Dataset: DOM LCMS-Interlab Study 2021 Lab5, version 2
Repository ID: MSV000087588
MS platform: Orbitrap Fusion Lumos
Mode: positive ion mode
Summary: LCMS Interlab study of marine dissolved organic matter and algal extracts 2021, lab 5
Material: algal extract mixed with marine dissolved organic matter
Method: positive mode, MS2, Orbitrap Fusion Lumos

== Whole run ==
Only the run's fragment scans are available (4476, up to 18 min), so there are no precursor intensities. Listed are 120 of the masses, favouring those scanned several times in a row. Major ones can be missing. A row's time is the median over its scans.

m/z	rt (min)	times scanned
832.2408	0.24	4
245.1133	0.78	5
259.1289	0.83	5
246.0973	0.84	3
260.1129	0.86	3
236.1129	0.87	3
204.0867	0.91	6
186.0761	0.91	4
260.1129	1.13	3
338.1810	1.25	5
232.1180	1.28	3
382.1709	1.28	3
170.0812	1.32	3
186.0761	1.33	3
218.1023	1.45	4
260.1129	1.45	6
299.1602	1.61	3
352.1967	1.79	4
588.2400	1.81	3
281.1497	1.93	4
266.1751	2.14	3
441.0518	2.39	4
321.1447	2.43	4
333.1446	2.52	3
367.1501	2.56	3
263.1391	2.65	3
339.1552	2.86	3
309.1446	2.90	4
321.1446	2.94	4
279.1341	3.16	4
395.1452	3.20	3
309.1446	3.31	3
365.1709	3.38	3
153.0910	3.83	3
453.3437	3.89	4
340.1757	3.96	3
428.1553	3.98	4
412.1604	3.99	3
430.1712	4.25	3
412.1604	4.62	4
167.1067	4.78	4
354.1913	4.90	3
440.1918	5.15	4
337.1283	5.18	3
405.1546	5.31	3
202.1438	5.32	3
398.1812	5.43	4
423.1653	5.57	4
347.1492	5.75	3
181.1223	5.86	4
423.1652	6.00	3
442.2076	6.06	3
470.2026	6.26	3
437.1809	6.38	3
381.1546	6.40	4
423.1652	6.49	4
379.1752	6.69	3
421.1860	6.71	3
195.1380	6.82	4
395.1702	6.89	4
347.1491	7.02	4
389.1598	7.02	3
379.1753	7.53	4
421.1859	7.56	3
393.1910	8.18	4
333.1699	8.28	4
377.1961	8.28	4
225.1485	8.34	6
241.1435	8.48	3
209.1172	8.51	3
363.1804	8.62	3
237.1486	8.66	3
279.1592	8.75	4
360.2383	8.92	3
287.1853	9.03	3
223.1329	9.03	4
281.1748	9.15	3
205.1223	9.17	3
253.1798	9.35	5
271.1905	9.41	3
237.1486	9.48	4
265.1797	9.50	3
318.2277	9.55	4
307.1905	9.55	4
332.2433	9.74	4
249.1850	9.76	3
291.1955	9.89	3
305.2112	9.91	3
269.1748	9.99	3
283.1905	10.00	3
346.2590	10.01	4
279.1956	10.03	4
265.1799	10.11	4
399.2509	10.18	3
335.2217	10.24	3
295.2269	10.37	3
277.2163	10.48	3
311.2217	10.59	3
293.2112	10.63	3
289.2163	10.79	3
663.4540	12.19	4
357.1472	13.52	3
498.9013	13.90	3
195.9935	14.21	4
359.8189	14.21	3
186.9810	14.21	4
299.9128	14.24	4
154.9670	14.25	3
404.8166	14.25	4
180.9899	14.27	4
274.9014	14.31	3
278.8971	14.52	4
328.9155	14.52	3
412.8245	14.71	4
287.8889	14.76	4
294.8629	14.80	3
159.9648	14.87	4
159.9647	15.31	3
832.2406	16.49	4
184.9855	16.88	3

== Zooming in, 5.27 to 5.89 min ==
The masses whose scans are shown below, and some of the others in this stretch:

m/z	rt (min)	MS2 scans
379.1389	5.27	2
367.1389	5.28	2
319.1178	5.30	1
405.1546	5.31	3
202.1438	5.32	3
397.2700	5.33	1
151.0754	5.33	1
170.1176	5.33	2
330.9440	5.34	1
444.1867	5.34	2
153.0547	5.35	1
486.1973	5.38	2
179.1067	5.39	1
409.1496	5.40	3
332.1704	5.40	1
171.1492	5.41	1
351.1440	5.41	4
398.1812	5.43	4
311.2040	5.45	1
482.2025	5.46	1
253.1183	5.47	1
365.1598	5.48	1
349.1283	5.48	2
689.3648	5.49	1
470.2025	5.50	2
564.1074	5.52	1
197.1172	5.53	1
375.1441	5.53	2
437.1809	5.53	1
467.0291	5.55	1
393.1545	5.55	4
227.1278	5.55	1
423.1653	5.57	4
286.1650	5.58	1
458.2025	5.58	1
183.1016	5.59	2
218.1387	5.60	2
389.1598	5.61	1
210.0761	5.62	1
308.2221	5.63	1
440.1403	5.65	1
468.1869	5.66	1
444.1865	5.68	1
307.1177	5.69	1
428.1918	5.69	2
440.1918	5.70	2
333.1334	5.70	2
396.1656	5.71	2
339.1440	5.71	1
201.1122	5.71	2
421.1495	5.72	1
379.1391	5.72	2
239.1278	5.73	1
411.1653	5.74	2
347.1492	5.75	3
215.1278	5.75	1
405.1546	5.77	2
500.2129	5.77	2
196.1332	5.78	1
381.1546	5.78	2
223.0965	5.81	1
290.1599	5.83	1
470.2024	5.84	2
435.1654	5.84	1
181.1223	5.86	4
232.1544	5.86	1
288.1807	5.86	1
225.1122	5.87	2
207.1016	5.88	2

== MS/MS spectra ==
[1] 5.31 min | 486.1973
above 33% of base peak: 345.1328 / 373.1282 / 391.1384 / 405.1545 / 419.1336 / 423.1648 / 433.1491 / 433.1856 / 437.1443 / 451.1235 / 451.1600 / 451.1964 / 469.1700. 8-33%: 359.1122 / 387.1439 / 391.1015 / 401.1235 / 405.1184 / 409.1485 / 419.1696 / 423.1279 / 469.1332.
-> Ion C22H32NO11+, likely [M+NH4]+ of C22H28O11; structure open. (p = 0.98).
Assigned peaks:
  469.1700: C22H29O11+
  451.1600: C22H27O10+
  437.1443: C21H25O10+
  433.1491: C22H25O9+
  423.1648: C21H27O9+
  423.1279: C20H23O10+
  419.1336: C21H23O9+
  409.1485: C20H25O9+
  405.1545: C21H25O8+
  405.1184: C20H21O9+
  401.1235: C21H21O8+
  391.1384: C20H23O8+
  391.1015: C19H19O9+
  387.1439: C21H23O7+
  373.1282: C20H21O7+
  359.1122: C19H19O7+
  345.1328: C19H21O6+

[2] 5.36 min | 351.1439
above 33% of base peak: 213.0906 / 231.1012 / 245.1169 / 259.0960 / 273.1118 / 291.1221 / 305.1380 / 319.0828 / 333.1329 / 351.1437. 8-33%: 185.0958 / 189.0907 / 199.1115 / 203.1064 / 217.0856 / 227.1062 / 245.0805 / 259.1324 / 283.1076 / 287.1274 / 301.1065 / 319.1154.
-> Ion formula C18H23O7+; adduct and structure open. (p = 1.00).
Assigned peaks:
  351.1437: C18H23O7+ (precursor)
  333.1329: C18H21O6+
  305.1380: C17H21O5+
  301.1065: C17H17O5+
  291.1221: C16H19O5+
  287.1274: C17H19O4+
  273.1118: C16H17O4+
  259.1324: C16H19O3+
  259.0960: C15H15O4+
  245.1169: C15H17O3+
  245.0805: C14H13O4+
  231.1012: C14H15O3+
  227.1062: C15H15O2+
  217.0856: C13H13O3+
  213.0906: C14H13O2+
  203.1064: C13H15O2+
  199.1115: C14H15O+
  189.0907: C12H13O2+
  185.0958: C13H13O+

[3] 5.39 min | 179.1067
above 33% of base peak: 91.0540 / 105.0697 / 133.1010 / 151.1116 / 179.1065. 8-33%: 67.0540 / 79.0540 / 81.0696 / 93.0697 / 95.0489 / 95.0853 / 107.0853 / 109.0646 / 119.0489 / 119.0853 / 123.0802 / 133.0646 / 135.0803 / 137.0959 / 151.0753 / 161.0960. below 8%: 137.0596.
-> Ion C11H15O2+, likely [M+H]+ of C11H14O2; structure open. (p = 0.76).
Chance of each structure:
  Loliolide, CC1(C)CC(O)CC2(C)OC(=O)C=C12 as [M+H-H2O]+, p=0.19
  4a,7-dimethyl-6,8a-dihydro-5H-chromen-2-one, CC1=CC2OC(=O)C=CC2(C)CC1 as [M+H]+, p=0.04
  none of these, p=0.77
Assigned peaks:
  179.1065: C11H15O2+ (precursor)
  161.0960: C11H13O+
  151.1116: C10H15O+
  151.0753: C9H11O2+
  137.0959: C9H13O+
  137.0596: C8H9O2+
  135.0803: C9H11O+
  133.1010: C10H13+
  133.0646: C9H9O+
  123.0802: C8H11O+
  119.0853: C9H11+
  119.0489: C8H7O+
  109.0646: C7H9O+
  107.0853: C8H11+
  105.0697: C8H9+
  95.0853: C7H11+
  95.0489: C6H7O+
  93.0697: C7H9+
  91.0540: C7H7+
  81.0696: C6H9+
  79.0540: C6H7+
  67.0540: C5H7+

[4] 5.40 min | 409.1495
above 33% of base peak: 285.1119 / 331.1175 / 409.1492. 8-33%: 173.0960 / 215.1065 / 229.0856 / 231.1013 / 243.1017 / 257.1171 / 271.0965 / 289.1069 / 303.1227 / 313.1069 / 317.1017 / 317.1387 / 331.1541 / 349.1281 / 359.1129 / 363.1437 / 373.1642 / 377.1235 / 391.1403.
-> Ion formula C20H25O9+; adduct and structure open. (p = 1.00).
Assigned peaks:
  409.1492: C20H25O9+ (precursor)
  377.1235: C19H21O8+
  363.1437: C19H23O7+
  359.1129: C19H19O7+
  349.1281: C18H21O7+
  331.1541: C19H23O5+
  331.1175: C18H19O6+
  317.1387: C18H21O5+
  317.1017: C17H17O6+
  313.1069: C18H17O5+
  303.1227: C17H19O5+
  289.1069: C16H17O5+
  285.1119: C17H17O4+
  271.0965: C16H15O4+
  257.1171: C16H17O3+
  243.1017: C15H15O3+
  231.1013: C14H15O3+
  229.0856: C14H13O3+
  215.1065: C14H15O2+
  173.0960: C12H13O+

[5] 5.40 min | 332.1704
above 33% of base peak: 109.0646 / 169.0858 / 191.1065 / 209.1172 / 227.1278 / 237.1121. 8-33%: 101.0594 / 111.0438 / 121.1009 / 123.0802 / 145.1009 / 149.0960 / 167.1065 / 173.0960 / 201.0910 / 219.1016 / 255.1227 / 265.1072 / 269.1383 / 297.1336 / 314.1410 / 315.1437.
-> Ion C15H26NO7+, likely [M+NH4]+ of C15H22O7; structure open. (p = 0.91).
Assigned peaks:
  315.1437: C15H23O7+
  297.1336: C15H21O6+
  269.1383: C14H21O5+
  265.1072: C14H17O5+
  255.1227: C13H19O5+
  237.1121: C13H17O4+
  227.1278: C12H19O4+
  219.1016: C13H15O3+
  209.1172: C12H17O3+
  201.0910: C13H13O2+
  191.1065: C12H15O2+
  173.0960: C12H13O+
  169.0858: C9H13O3+
  167.1065: C10H15O2+
  149.0960: C10H13O+
  145.1009: C11H13+
  123.0802: C8H11O+
  121.1009: C9H13+
  111.0438: C6H7O2+
  109.0646: C7H9O+
  101.0594: C5H9O2+

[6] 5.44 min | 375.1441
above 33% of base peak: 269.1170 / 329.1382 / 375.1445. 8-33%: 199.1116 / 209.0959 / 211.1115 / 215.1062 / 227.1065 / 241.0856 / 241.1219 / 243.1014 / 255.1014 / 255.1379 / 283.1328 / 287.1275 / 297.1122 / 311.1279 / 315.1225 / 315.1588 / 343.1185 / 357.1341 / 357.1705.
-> Ion formula C20H23O7+; adduct and structure open. (p = 1.00).
Assigned peaks:
  375.1445: C20H23O7+ (precursor)
  329.1382: C19H21O5+
  315.1225: C18H19O5+
  311.1279: C19H19O4+
  297.1122: C18H17O4+
  287.1275: C17H19O4+
  283.1328: C18H19O3+
  269.1170: C17H17O3+
  255.1379: C17H19O2+
  255.1014: C16H15O3+
  243.1014: C15H15O3+
  241.1219: C16H17O2+
  241.0856: C15H13O3+
  227.1065: C15H15O2+
  215.1062: C14H15O2+
  211.1115: C15H15O+
  209.0959: C15H13O+
  199.1116: C14H15O+

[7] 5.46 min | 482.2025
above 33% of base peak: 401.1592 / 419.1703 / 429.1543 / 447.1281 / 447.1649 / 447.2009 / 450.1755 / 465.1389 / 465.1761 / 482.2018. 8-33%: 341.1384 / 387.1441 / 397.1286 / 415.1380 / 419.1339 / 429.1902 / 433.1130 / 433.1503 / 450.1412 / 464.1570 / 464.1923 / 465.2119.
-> Ion formula C23H32NO10+; adduct and structure open. (p = 1.00).
Assigned peaks:
  482.2018: C23H32NO10+ (precursor)
  465.1761: C23H29O10+
  450.1755: C22H28NO9+
  447.1649: C23H27O9+
  429.1543: C23H25O8+
  419.1703: C22H27O8+
  419.1339: C21H23O9+
  415.1380: C22H23O8+
  401.1592: C22H25O7+
  397.1286: C22H21O7+
  387.1441: C21H23O7+
  341.1384: C20H21O5+

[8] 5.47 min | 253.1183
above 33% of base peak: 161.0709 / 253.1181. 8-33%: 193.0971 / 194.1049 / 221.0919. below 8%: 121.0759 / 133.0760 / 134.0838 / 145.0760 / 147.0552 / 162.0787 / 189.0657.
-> Ion formula C12H17N2O4+; adduct and structure open. (p = 1.00).
Assigned peaks:
  253.1181: C12H17N2O4+ (precursor)
  221.0919: C11H13N2O3+
  194.1049: C10H14N2O2+•
  193.0971: C10H13N2O2+
  189.0657: C10H9N2O2+
  161.0709: C9H9N2O+
  147.0552: C8H7N2O+
  145.0760: C9H9N2+
  133.0760: C8H9N2+
  121.0759: C7H9N2+

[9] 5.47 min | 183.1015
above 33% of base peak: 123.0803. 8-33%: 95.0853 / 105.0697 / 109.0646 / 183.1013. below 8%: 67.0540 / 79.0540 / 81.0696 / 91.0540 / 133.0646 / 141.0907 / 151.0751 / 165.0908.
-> Ion formula C10H15O3+; adduct and structure open. (p = 1.00).
Assigned peaks:
  183.1013: C10H15O3+ (precursor)
  151.0751: C9H11O2+
  133.0646: C9H9O+
  123.0803: C8H11O+
  109.0646: C7H9O+
  105.0697: C8H9+
  95.0853: C7H11+
  81.0696: C6H9+
  67.0540: C5H7+

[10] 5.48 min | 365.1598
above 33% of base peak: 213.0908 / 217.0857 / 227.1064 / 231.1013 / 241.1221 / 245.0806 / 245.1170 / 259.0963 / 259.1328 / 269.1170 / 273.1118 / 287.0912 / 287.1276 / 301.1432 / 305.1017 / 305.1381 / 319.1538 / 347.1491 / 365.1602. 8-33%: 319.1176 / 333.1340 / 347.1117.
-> Ion formula C19H25O7+; adduct and structure open. (p = 1.00).
Assigned peaks:
  365.1602: C19H25O7+ (precursor)
  347.1491: C19H23O6+
  319.1538: C18H23O5+
  319.1176: C17H19O6+
  305.1381: C17H21O5+
  305.1017: C16H17O6+
  301.1432: C18H21O4+
  287.1276: C17H19O4+
  287.0912: C16H15O5+
  273.1118: C16H17O4+
  269.1170: C17H17O3+
  259.1328: C16H19O3+
  259.0963: C15H15O4+
  245.1170: C15H17O3+
  245.0806: C14H13O4+
  241.1221: C16H17O2+
  231.1013: C14H15O3+
  227.1064: C15H15O2+
  217.0857: C13H13O3+
  213.0908: C14H13O2+

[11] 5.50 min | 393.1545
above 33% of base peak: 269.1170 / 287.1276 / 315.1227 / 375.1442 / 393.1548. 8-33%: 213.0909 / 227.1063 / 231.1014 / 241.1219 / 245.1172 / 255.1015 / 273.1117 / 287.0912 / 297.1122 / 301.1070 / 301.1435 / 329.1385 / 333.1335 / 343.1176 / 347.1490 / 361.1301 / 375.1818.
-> Ion formula C20H25O8+; adduct and structure open. (p = 1.00).
Assigned peaks:
  393.1548: C20H25O8+ (precursor)
  375.1442: C20H23O7+
  347.1490: C19H23O6+
  343.1176: C19H19O6+
  333.1335: C18H21O6+
  329.1385: C19H21O5+
  315.1227: C18H19O5+
  301.1435: C18H21O4+
  301.1070: C17H17O5+
  297.1122: C18H17O4+
  287.1276: C17H19O4+
  287.0912: C16H15O5+
  273.1117: C16H17O4+
  269.1170: C17H17O3+
  255.1015: C16H15O3+
  245.1172: C15H17O3+
  241.1219: C16H17O2+
  231.1014: C14H15O3+
  227.1063: C15H15O2+
  213.0909: C14H13O2+

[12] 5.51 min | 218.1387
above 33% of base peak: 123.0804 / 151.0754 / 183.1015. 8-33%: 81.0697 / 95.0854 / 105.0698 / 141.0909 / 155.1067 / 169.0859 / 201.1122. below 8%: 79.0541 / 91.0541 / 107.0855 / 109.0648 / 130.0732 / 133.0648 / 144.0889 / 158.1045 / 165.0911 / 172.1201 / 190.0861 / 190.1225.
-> Ion formula C10H20NO4+; adduct and structure open. (p = 1.00).
Assigned peaks:
  201.1122: C10H17O4+
  183.1015: C10H15O3+
  169.0859: C9H13O3+
  165.0911: C10H13O2+
  155.1067: C9H15O2+
  151.0754: C9H11O2+
  141.0909: C8H13O2+
  133.0648: C9H9O+
  123.0804: C8H11O+
  109.0648: C7H9O+
  105.0698: C8H9+
  95.0854: C7H11+
  81.0697: C6H9+

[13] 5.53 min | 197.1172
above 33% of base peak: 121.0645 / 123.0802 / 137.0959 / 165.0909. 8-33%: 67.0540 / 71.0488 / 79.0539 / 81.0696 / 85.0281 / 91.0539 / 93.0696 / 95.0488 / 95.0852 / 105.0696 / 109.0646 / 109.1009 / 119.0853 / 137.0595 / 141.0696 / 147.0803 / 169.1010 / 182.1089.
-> Ion formula C11H17O3+; adduct and structure open. (p = 1.00).
Assigned peaks:
  165.0909: C10H13O2+
  147.0803: C10H11O+
  137.0959: C9H13O+
  137.0595: C8H9O2+
  123.0802: C8H11O+
  121.0645: C8H9O+
  119.0853: C9H11+
  109.1009: C8H13+
  109.0646: C7H9O+
  105.0696: C8H9+
  95.0852: C7H11+
  95.0488: C6H7O+
  93.0696: C7H9+
  91.0539: C7H7+
  85.0281: C4H5O2+
  81.0696: C6H9+
  79.0539: C6H7+
  71.0488: C4H7O+
  67.0540: C5H7+

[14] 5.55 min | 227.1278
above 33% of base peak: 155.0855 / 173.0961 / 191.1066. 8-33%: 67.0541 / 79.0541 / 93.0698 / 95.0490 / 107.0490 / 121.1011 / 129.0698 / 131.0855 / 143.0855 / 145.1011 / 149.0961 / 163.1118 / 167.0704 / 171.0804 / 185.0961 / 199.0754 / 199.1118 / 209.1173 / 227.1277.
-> Ion C12H19O4+, likely [M+H]+ of C12H18O4; structure open. (p = 0.90).
Assigned peaks:
  227.1277: C12H19O4+ (precursor)
  209.1173: C12H17O3+
  191.1066: C12H15O2+
  173.0961: C12H13O+
  167.0704: C9H11O3+
  163.1118: C11H15O+
  155.0855: C12H11+
  149.0961: C10H13O+
  145.1011: C11H13+
  143.0855: C11H11+
  131.0855: C10H11+
  129.0698: C10H9+
  121.1011: C9H13+
  107.0490: C7H7O+
  95.0490: C6H7O+
  93.0698: C7H9+
  79.0541: C6H7+
  67.0541: C5H7+

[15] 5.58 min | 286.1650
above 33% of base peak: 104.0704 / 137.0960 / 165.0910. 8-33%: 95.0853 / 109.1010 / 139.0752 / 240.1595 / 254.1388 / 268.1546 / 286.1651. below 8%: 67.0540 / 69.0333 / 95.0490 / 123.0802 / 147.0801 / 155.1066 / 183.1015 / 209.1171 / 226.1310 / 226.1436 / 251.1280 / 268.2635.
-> Ion formula C14H24NO5+; adduct and structure open. (p = 0.99).
Assigned peaks:
  286.1651: C14H24NO5+ (precursor)
  268.1546: C14H22NO4+
  254.1388: C13H20NO4+
  251.1280: C14H19O4+
  240.1595: C13H22NO3+
  226.1436: C12H20NO3+
  183.1015: C10H15O3+
  165.0910: C10H13O2+
  155.1066: C9H15O2+
  139.0752: C8H11O2+
  137.0960: C9H13O+
  109.1010: C8H13+
  104.0704: C4H10NO2+
  95.0853: C7H11+
  69.0333: C4H5O+

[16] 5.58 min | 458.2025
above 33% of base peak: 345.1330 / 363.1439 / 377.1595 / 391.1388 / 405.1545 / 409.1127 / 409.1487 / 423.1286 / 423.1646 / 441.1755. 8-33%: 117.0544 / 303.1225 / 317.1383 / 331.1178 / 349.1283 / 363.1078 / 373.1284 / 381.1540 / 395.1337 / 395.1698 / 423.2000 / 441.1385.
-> Ion C21H32NO10+, likely [M+NH4]+ of C21H28O10; structure open. (p = 0.97).
Assigned peaks:
  441.1755: C21H29O10+
  423.1646: C21H27O9+
  409.1487: C20H25O9+
  405.1545: C21H25O8+
  395.1698: C20H27O8+
  395.1337: C19H23O9+
  391.1388: C20H23O8+
  381.1540: C19H25O8+
  377.1595: C20H25O7+
  373.1284: C20H21O7+
  363.1439: C19H23O7+
  363.1078: C18H19O8+
  349.1283: C18H21O7+
  345.1330: C19H21O6+
  331.1178: C18H19O6+
  317.1383: C18H21O5+
  117.0544: C5H9O3+

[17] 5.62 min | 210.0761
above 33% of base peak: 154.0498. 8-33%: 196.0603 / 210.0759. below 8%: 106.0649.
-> Ion formula C10H12NO4+; adduct and structure open. (p = 0.99).
Assigned peaks:
  210.0759: C10H12NO4+ (precursor)
  196.0603: C9H10NO4+
  154.0498: C7H8NO3+
  106.0649: C7H8N+

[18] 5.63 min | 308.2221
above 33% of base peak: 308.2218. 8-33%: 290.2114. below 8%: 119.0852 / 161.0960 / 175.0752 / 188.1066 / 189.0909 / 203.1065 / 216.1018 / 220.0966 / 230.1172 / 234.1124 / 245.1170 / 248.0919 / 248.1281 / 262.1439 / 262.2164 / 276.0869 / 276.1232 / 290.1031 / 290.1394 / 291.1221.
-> Ion C18H30NO3+, likely [M+H]+ of C18H29NO3; structure open.

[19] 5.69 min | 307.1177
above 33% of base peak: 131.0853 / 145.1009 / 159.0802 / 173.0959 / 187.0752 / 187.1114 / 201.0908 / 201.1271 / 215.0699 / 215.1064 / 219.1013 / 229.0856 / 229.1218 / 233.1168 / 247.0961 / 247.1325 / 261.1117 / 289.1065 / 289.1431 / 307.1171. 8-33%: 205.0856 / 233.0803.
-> Ion formula probably C16H19O6+. (p = 0.68).
Assigned peaks:
  307.1171: C16H19O6+ (precursor)
  289.1065: C16H17O5+
  261.1117: C15H17O4+
  247.0961: C14H15O4+
  233.1168: C14H17O3+
  233.0803: C13H13O4+
  229.1218: C15H17O2+
  229.0856: C14H13O3+
  219.1013: C13H15O3+
  215.1064: C14H15O2+
  215.0699: C13H11O3+
  205.0856: C12H13O3+
  201.1271: C14H17O+
  201.0908: C13H13O2+
  187.1114: C13H15O+
  187.0752: C12H11O2+
  173.0959: C12H13O+
  159.0802: C11H11O+
  145.1009: C11H13+
  131.0853: C10H11+

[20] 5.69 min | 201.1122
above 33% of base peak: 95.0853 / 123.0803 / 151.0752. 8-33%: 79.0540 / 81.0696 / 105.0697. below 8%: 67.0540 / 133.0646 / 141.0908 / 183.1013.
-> Ion formula C10H17O4+; adduct and structure open. (p = 1.00).
Assigned peaks:
  151.0752: C9H11O2+
  133.0646: C9H9O+
  123.0803: C8H11O+
  105.0697: C8H9+
  95.0853: C7H11+
  81.0696: C6H9+
  79.0540: C6H7+

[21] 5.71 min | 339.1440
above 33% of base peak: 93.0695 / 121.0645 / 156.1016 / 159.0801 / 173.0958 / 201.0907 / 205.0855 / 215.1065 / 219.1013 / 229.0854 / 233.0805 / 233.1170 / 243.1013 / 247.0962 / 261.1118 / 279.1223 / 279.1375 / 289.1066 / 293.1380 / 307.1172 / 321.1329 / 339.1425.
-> Ion C17H23O7+, likely [M+H]+ of C17H22O7; structure open. (p = 0.94).
Assigned peaks:
  339.1425: C17H23O7+ (precursor)
  321.1329: C17H21O6+
  307.1172: C16H19O6+
  293.1380: C16H21O5+
  289.1066: C16H17O5+
  279.1223: C15H19O5+
  261.1118: C15H17O4+
  247.0962: C14H15O4+
  243.1013: C15H15O3+
  233.1170: C14H17O3+
  233.0805: C13H13O4+
  229.0854: C14H13O3+
  219.1013: C13H15O3+
  215.1065: C14H15O2+
  205.0855: C12H13O3+
  201.0907: C13H13O2+
  173.0958: C12H13O+
  159.0801: C11H11O+
  121.0645: C8H9O+
  93.0695: C7H9+

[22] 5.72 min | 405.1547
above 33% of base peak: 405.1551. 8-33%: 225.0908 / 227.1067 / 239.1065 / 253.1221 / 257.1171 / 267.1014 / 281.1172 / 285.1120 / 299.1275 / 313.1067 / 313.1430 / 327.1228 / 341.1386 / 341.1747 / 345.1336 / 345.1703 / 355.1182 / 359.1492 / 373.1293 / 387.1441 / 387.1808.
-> Ion formula C21H25O8+; adduct and structure open. (p = 0.99).
Assigned peaks:
  405.1551: C21H25O8+ (precursor)
  387.1441: C21H23O7+
  359.1492: C20H23O6+
  345.1336: C19H21O6+
  341.1386: C20H21O5+
  327.1228: C19H19O5+
  313.1430: C19H21O4+
  313.1067: C18H17O5+
  299.1275: C18H19O4+
  285.1120: C17H17O4+
  281.1172: C18H17O3+
  267.1014: C17H15O3+
  257.1171: C16H17O3+
  253.1221: C17H17O2+
  239.1065: C16H15O2+
  227.1067: C15H15O2+
  225.0908: C15H13O2+

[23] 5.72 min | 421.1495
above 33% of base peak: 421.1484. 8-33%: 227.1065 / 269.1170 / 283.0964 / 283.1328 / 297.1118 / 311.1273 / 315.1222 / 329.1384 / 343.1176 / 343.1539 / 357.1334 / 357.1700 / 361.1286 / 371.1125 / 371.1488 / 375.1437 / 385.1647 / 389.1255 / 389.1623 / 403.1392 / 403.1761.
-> Ion formula C21H25O9+; adduct and structure open. (p = 1.00).
Assigned peaks:
  421.1484: C21H25O9+ (precursor)
  403.1392: C21H23O8+
  375.1437: C20H23O7+
  371.1125: C20H19O7+
  361.1286: C19H21O7+
  357.1334: C20H21O6+
  343.1539: C20H23O5+
  343.1176: C19H19O6+
  329.1384: C19H21O5+
  315.1222: C18H19O5+
  311.1273: C19H19O4+
  297.1118: C18H17O4+
  283.1328: C18H19O3+
  283.0964: C17H15O4+
  269.1170: C17H17O3+
  227.1065: C15H15O2+

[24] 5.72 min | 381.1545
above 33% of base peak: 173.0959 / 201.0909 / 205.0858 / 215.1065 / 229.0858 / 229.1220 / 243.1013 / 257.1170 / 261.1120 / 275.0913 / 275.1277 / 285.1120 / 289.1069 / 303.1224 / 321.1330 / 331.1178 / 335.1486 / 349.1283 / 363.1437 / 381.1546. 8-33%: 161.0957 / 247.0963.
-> Ion formula C19H25O8+; adduct and structure open. (p = 1.00).
Assigned peaks:
  381.1546: C19H25O8+ (precursor)
  363.1437: C19H23O7+
  349.1283: C18H21O7+
  335.1486: C18H23O6+
  331.1178: C18H19O6+
  321.1330: C17H21O6+
  303.1224: C17H19O5+
  289.1069: C16H17O5+
  285.1120: C17H17O4+
  275.1277: C16H19O4+
  275.0913: C15H15O5+
  261.1120: C15H17O4+
  257.1170: C16H17O3+
  247.0963: C14H15O4+
  243.1013: C15H15O3+
  229.1220: C15H17O2+
  229.0858: C14H13O3+
  215.1065: C14H15O2+
  205.0858: C12H13O3+
  201.0909: C13H13O2+
  173.0959: C12H13O+
  161.0957: C11H13O+

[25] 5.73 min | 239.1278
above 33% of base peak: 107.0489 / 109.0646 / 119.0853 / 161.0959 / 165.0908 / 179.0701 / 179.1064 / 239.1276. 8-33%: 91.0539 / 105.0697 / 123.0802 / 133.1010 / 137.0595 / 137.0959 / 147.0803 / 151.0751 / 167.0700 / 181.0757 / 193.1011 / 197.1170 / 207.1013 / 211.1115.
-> Ion formula C13H19O4+; adduct and structure open. (p = 1.00).
Assigned peaks:
  239.1276: C13H19O4+ (precursor)
  207.1013: C12H15O3+
  197.1170: C11H17O3+
  179.1064: C11H15O2+
  179.0701: C10H11O3+
  167.0700: C9H11O3+
  165.0908: C10H13O2+
  161.0959: C11H13O+
  151.0751: C9H11O2+
  147.0803: C10H11O+
  137.0959: C9H13O+
  137.0595: C8H9O2+
  133.1010: C10H13+
  123.0802: C8H11O+
  119.0853: C9H11+
  109.0646: C7H9O+
  107.0489: C7H7O+
  105.0697: C8H9+
  91.0539: C7H7+

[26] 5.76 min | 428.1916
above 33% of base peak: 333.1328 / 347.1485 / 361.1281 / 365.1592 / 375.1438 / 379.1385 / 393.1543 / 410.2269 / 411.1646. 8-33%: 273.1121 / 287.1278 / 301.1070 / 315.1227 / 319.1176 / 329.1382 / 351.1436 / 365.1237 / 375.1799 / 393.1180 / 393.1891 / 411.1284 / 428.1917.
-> Ion C20H30NO9+, likely [M+NH4]+ of C20H26O9; structure open. (p = 0.96).
Assigned peaks:
  428.1917: C20H30NO9+ (precursor)
  411.1646: C20H27O9+
  393.1543: C20H25O8+
  379.1385: C19H23O8+
  375.1438: C20H23O7+
  365.1592: C19H25O7+
  361.1281: C19H21O7+
  351.1436: C18H23O7+
  347.1485: C19H23O6+
  333.1328: C18H21O6+
  329.1382: C19H21O5+
  319.1176: C17H19O6+
  315.1227: C18H19O5+
  301.1070: C17H17O5+
  287.1278: C17H19O4+

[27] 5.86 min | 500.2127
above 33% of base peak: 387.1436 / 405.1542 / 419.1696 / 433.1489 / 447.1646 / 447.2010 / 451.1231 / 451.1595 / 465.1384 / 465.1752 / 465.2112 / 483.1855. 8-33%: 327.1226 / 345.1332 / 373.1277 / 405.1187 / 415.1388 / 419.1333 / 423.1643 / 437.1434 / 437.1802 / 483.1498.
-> Ion C23H34NO11+, likely [M+NH4]+ of C23H30O11; structure open. (p = 0.99).
Assigned peaks:
  483.1855: C23H31O11+
  465.1752: C23H29O10+
  451.1595: C22H27O10+
  447.1646: C23H27O9+
  437.1802: C22H29O9+
  437.1434: C21H25O10+
  433.1489: C22H25O9+
  423.1643: C21H27O9+
  419.1696: C22H27O8+
  419.1333: C21H23O9+
  415.1388: C22H23O8+
  405.1542: C21H25O8+
  387.1436: C21H23O7+
  373.1277: C20H21O7+

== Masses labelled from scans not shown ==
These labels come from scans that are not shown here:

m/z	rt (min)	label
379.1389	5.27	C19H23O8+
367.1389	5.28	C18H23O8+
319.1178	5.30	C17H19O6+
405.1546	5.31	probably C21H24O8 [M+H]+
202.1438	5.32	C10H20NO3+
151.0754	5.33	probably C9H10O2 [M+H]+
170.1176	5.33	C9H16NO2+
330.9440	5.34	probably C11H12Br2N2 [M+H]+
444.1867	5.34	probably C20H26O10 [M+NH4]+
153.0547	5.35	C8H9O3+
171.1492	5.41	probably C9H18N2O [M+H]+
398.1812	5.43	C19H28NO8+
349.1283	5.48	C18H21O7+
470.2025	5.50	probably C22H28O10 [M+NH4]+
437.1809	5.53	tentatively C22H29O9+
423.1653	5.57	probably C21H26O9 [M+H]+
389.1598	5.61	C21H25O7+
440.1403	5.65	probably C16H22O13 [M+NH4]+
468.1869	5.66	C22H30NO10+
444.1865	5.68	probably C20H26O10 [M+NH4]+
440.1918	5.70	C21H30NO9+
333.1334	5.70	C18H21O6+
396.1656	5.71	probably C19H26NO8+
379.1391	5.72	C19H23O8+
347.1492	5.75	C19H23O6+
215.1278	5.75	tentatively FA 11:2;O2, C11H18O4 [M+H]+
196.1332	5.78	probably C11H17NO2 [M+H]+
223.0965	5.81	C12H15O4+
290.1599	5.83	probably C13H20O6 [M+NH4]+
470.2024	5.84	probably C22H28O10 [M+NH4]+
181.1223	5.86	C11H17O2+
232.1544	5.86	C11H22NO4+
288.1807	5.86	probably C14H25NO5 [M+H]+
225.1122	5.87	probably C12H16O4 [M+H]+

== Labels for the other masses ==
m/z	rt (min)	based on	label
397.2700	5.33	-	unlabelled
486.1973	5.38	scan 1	probably C22H28O11 [M+NH4]+
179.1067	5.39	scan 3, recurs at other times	probably C11H14O2 [M+H]+ (perhaps background, or a peak's tail)
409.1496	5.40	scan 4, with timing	probably [M+H-H2O]+ of the molecule that gives 444.1867 (C20H26O10)
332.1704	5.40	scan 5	probably C15H22O7 [M+NH4]+
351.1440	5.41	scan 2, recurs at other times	C18H23O7+ (perhaps background, or a peak's tail)
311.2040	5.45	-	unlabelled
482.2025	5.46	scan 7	C23H32NO10+
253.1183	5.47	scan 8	C12H17N2O4+
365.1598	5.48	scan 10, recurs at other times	C19H25O7+ (perhaps background, or a peak's tail)
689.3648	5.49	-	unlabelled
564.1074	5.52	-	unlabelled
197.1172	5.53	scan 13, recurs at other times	C11H17O3+ (perhaps background, or a peak's tail)
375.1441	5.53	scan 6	C20H23O7+
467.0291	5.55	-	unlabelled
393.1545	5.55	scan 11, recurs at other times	C20H25O8+ (perhaps background, or a peak's tail)
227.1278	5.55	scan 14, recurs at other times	probably C12H18O4 [M+H]+ (perhaps background, or a peak's tail)
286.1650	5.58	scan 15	C14H24NO5+
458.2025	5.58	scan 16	probably C21H28O10 [M+NH4]+
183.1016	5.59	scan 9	C10H15O3+
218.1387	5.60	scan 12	C10H20NO4+
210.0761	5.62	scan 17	C10H12NO4+
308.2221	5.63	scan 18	probably C18H29NO3 [M+H]+
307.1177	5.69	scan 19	tentatively C16H19O6+
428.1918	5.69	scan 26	probably C20H26O9 [M+NH4]+
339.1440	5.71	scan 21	probably C17H22O7 [M+H]+
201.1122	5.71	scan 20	C10H17O4+
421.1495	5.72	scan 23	C21H25O9+
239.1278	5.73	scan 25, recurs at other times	C13H19O4+ (perhaps background, or a peak's tail)
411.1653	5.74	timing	probably [M+H]+ of the molecule that gives 428.1918 (C20H26O9)
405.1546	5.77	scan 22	C21H25O8+
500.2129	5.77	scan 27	probably C23H30O11 [M+NH4]+
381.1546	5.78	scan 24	C19H25O8+
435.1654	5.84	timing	probably [M+H-H2O]+ of the molecule that gives 470.2024 (C22H28O10)
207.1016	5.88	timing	probably [M+H-H2O]+ of the molecule that gives 225.1122 (C12H16O4)

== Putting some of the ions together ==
- At 5.34 min, 2 masses probably come from one molecule, C20H26O10: 444.1867 [M+NH4]+ and 409.1496 [M+H-H2O]+.
- At 5.69 min, 2 masses probably come from one molecule, C20H26O9: 428.1918 [M+NH4]+ and 411.1653 [M+H]+.
- At 5.84 min, 2 masses probably come from one molecule, C22H28O10: 470.2024 [M+NH4]+ and 435.1654 [M+H-H2O]+.
- At 5.87 min, 2 masses probably come from one molecule, C12H16O4: 225.1122 [M+H]+ and 207.1016 [M+H-H2O]+.